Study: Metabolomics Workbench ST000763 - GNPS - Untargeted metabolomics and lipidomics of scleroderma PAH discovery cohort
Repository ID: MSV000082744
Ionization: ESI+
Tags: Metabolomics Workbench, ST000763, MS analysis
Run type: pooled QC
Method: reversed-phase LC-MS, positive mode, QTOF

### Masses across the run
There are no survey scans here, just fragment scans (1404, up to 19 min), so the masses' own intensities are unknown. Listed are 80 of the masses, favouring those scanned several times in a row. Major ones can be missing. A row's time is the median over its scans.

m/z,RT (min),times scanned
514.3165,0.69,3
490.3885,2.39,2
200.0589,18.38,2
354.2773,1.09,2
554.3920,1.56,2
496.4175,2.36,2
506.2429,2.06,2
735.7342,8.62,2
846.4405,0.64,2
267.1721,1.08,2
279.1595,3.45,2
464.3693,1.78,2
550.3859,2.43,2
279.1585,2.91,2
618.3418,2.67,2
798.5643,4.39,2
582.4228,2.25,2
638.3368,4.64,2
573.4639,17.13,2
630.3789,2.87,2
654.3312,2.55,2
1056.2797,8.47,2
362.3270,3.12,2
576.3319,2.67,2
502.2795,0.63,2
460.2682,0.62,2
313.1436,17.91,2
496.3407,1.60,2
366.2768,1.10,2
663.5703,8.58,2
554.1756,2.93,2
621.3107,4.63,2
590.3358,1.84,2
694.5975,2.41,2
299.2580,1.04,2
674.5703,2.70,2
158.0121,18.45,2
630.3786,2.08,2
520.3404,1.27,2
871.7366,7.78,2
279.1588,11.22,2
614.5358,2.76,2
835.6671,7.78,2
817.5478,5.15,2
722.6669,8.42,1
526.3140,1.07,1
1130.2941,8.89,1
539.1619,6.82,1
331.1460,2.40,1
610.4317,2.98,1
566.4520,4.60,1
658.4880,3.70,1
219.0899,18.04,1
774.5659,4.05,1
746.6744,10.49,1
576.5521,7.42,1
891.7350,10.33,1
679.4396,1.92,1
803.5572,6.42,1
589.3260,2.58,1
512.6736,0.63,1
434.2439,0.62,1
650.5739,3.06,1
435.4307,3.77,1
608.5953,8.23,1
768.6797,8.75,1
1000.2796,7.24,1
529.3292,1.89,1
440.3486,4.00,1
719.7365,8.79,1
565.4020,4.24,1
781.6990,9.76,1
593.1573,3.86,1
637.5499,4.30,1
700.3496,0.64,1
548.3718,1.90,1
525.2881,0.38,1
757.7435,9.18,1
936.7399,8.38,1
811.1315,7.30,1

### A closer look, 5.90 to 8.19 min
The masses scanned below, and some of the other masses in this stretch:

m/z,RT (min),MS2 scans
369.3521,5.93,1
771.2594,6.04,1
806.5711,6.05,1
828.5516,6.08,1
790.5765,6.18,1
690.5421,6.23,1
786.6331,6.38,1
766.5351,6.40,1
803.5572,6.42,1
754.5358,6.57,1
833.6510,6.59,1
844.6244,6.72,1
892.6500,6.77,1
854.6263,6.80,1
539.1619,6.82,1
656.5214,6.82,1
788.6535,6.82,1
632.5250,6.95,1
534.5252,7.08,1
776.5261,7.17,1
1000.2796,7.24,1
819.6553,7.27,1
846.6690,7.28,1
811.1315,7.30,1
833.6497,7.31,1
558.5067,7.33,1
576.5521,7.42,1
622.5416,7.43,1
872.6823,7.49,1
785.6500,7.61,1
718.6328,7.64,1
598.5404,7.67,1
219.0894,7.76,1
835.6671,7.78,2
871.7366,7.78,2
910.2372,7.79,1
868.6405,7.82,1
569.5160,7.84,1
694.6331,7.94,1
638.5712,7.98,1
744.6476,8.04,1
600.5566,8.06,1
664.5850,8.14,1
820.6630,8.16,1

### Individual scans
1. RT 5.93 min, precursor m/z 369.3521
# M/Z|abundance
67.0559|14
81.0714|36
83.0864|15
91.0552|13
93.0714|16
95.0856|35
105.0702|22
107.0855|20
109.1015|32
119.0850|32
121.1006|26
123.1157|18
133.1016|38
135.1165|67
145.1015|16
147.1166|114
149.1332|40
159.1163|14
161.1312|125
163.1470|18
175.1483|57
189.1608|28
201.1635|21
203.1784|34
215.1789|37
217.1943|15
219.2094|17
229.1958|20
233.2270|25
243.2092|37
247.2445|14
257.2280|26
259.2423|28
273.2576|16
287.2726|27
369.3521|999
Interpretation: Composition C27H45+; not identified further. (p = 1.00). Class: Steroids and steroid derivatives.
Annotated peaks:
  83.0864 = C6H11+
  91.0552 = C7H7+
  95.0856 = C7H11+
  105.0702 = C8H9+
  107.0855 = C8H11+
  109.1015 = C8H13+
  119.0850 = C9H11+
  121.1006 = C9H13+
  133.1016 = C10H13+
  135.1165 = C10H15+
  145.1015 = C11H13+
  147.1166 = C11H15+
  149.1332 = C11H17+
  159.1163 = C12H15+
  175.1483 = C13H19+
  201.1635 = C15H21+
  215.1789 = C16H23+
  217.1943 = C16H25+
  229.1958 = C17H25+
  233.2270 = C17H29+
  257.2280 = C19H29+
  259.2423 = C19H31+
  273.2576 = C20H33+ (loss of C7H12)
  287.2726 = C21H35+ (loss of C6H10)
  369.3521 = C27H45+ precursor

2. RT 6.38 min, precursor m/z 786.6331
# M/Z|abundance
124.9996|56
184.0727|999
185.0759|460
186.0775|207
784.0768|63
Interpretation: The ion is best explained as C45H89NO7P+.
Annotated peaks:
  124.9996 = C2H6O4P+
  184.0727 = C5H15NO4P+

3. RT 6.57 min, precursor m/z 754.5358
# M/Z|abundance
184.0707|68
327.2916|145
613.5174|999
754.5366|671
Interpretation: Composition C42H77NO8P+; not identified further. (p = 0.99).
Annotated peaks:
  327.2916 = C23H37N+•
  613.5174 = C40H69O4+
  754.5366 = C42H77NO8P+ precursor

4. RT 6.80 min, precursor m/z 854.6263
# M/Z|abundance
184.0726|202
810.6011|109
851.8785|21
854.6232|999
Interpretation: Likely the lipid PC 40:4;O (C48H88NO9P, [M+H]+). (p = 0.78).
Annotated peaks:
  184.0726 = C5H15NO4P+
  810.6011 = C46H85NO8P+ (loss of C2H4O)
  854.6232 = C48H89NO9P+ precursor

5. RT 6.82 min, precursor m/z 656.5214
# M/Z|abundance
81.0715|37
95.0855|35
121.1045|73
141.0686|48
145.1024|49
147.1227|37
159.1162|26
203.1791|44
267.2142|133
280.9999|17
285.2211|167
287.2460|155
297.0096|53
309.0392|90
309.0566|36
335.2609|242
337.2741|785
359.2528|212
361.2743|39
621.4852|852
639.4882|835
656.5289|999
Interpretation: Composition C41H70NO5+; not identified further. (p = 1.00).
Annotated peaks:
  95.0855 = C7H11+
  203.1791 = C15H23+
  285.2211 = C20H29O+
  335.2609 = C24H33N+•
  337.2741 = C21H37O3+
  361.2743 = C23H37O3+
  621.4852 = C41H65O4+ (loss of H2O + NH3)
  656.5289 = C41H70NO5+ precursor

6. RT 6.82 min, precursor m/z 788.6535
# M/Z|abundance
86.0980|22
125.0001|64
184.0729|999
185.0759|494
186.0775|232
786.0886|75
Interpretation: [M+H]+ of PC O-37:1, C45H90NO7P (rule-based lipid annotation).
Annotated peaks:
  125.0001 = C2H6O4P+
  184.0729 = C5H15NO4P+

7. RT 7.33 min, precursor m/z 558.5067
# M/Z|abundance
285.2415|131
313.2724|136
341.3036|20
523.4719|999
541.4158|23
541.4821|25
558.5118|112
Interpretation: Ion formula probably C33H68NO5+.
Annotated peaks:
  285.2415 = C17H33O3+
  313.2724 = C19H37O3+
  523.4719 = C33H63O4+ (loss of H2O + NH3)
  558.5118 = C33H68NO5+ precursor

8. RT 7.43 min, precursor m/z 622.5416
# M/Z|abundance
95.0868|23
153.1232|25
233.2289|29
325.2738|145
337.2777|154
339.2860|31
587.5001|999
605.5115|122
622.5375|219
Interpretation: Composition C38H72NO5+; not identified further. A better scan would help confirm this.

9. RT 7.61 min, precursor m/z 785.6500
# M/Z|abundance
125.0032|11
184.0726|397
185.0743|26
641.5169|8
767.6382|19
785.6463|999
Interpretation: sphingomyelin; SM 40:2;O2; C45H89N2O6P; [M+H]+.
Annotated peaks:
  184.0726 = C5H15NO4P+
  785.6463 = C45H90N2O6P+ precursor

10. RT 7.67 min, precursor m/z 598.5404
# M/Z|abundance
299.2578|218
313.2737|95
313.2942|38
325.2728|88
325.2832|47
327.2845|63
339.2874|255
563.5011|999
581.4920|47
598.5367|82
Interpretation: Level 3: DG 33:1 | C36H68O5 | [M+NH4]+.
Annotated peaks:
  299.2578 = C18H35O3+
  313.2737 = C19H37O3+
  325.2728 = C20H37O3+
  563.5011 = C36H67O4+ (loss of H2O + NH3)
  598.5367 = C36H72NO5+ precursor

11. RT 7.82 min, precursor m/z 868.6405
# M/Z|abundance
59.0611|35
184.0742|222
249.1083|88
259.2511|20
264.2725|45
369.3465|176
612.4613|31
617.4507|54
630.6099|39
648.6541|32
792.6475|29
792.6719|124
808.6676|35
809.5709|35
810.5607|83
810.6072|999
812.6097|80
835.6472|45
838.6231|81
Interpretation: Ion formula probably C47H92NNaO9P+. Another ion of the same compound would help confirm this.

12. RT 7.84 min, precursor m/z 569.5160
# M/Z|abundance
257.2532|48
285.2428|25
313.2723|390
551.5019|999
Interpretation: Ion formula probably C35H69O5+.
Annotated peaks:
  551.5019 = C35H67O4+ (loss of H2O)

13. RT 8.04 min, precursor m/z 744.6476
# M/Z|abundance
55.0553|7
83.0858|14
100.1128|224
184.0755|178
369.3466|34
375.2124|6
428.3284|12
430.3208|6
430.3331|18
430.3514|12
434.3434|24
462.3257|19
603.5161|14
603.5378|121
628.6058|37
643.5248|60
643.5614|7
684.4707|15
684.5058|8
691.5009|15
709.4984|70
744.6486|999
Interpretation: By mass alone: 100.1128 C6H14N+, 83.0858 C6H11+. Formula: undetermined. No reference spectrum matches.

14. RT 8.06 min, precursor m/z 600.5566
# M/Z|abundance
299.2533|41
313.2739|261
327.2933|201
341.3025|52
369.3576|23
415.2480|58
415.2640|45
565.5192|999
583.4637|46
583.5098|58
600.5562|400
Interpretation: Composition C36H74NO5+; not identified further. (p = 1.00). Class: Glycerolipids.
Annotated peaks:
  313.2739 = C19H37O3+
  327.2933 = C23H37N+•
  565.5192 = C36H69O4+ (loss of H2O + NH3)
  600.5562 = C36H74NO5+ precursor

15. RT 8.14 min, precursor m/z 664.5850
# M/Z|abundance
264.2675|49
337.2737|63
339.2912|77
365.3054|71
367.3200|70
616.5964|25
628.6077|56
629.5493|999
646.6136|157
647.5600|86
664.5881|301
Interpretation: Likely formula C41H74O5 ([M+NH4]+, ion C41H78NO5+). (p = 0.98).
Annotated peaks:
  264.2675 = C18H34N+
  337.2737 = C21H37O3+
  339.2912 = C21H39O3+
  365.3054 = C23H41O3+
  367.3200 = C23H43O3+
  629.5493 = C41H73O4+ (loss of H2O + NH3)
  647.5600 = C41H75O5+ (loss of NH3)
  664.5881 = C41H78NO5+ precursor

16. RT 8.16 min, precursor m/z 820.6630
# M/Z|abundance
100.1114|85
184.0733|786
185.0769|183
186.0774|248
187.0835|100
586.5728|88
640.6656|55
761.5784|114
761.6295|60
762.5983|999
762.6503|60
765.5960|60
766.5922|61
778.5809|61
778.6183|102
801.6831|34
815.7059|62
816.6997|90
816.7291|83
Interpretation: Mass differences fit C3H6 to 778.6183. By mass alone: 100.1114 C6H14N+. Formula: undetermined. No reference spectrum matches.

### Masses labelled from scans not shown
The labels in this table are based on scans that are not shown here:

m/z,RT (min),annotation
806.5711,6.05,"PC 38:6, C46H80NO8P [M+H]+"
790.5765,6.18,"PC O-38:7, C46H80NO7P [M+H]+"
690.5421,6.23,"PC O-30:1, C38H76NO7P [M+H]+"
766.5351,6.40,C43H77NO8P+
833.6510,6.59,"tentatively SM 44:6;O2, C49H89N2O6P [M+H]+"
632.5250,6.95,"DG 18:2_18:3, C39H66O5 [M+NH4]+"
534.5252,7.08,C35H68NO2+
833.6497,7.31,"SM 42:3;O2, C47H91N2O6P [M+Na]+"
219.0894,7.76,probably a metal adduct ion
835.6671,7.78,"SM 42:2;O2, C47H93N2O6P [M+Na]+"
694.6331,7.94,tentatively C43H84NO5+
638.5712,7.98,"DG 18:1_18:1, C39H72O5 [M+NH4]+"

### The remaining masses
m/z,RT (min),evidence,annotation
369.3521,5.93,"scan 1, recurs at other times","C27H45+ (perhaps background, or a peak's tail)"
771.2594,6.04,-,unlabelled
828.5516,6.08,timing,probably [M+Na]+ of the molecule that gives 806.5711 (PC 38:6)
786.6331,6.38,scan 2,C45H89NO7P+
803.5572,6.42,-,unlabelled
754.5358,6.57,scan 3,C42H77NO8P+
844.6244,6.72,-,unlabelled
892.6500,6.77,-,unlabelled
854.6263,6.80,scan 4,"likely PC 40:4;O, C48H88NO9P [M+H]+"
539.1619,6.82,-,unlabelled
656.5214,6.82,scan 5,C41H70NO5+
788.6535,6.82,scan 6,"PC O-37:1, C45H90NO7P [M+H]+"
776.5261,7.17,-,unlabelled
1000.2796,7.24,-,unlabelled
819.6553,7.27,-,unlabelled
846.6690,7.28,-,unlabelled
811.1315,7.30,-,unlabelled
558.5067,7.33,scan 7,tentatively C33H68NO5+
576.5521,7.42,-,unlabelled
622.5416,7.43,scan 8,probably C38H72NO5+
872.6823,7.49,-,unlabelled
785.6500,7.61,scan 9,"SM 40:2;O2, C45H89N2O6P [M+H]+"
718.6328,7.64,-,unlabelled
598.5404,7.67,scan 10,"DG 33:1, C36H68O5 [M+NH4]+"
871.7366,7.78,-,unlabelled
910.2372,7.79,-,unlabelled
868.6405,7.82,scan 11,tentatively C47H92NNaO9P+
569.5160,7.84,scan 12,tentatively C35H69O5+
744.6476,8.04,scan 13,unlabelled
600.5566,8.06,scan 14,C36H74NO5+
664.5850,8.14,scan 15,probably C41H74O5 [M+NH4]+
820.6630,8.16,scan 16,unlabelled

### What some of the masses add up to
- At 6.05 min, 2 masses probably come from one molecule, PC 38:6 (C46H80NO8P): 806.5711 [M+H]+ and 828.5516 [M+Na]+.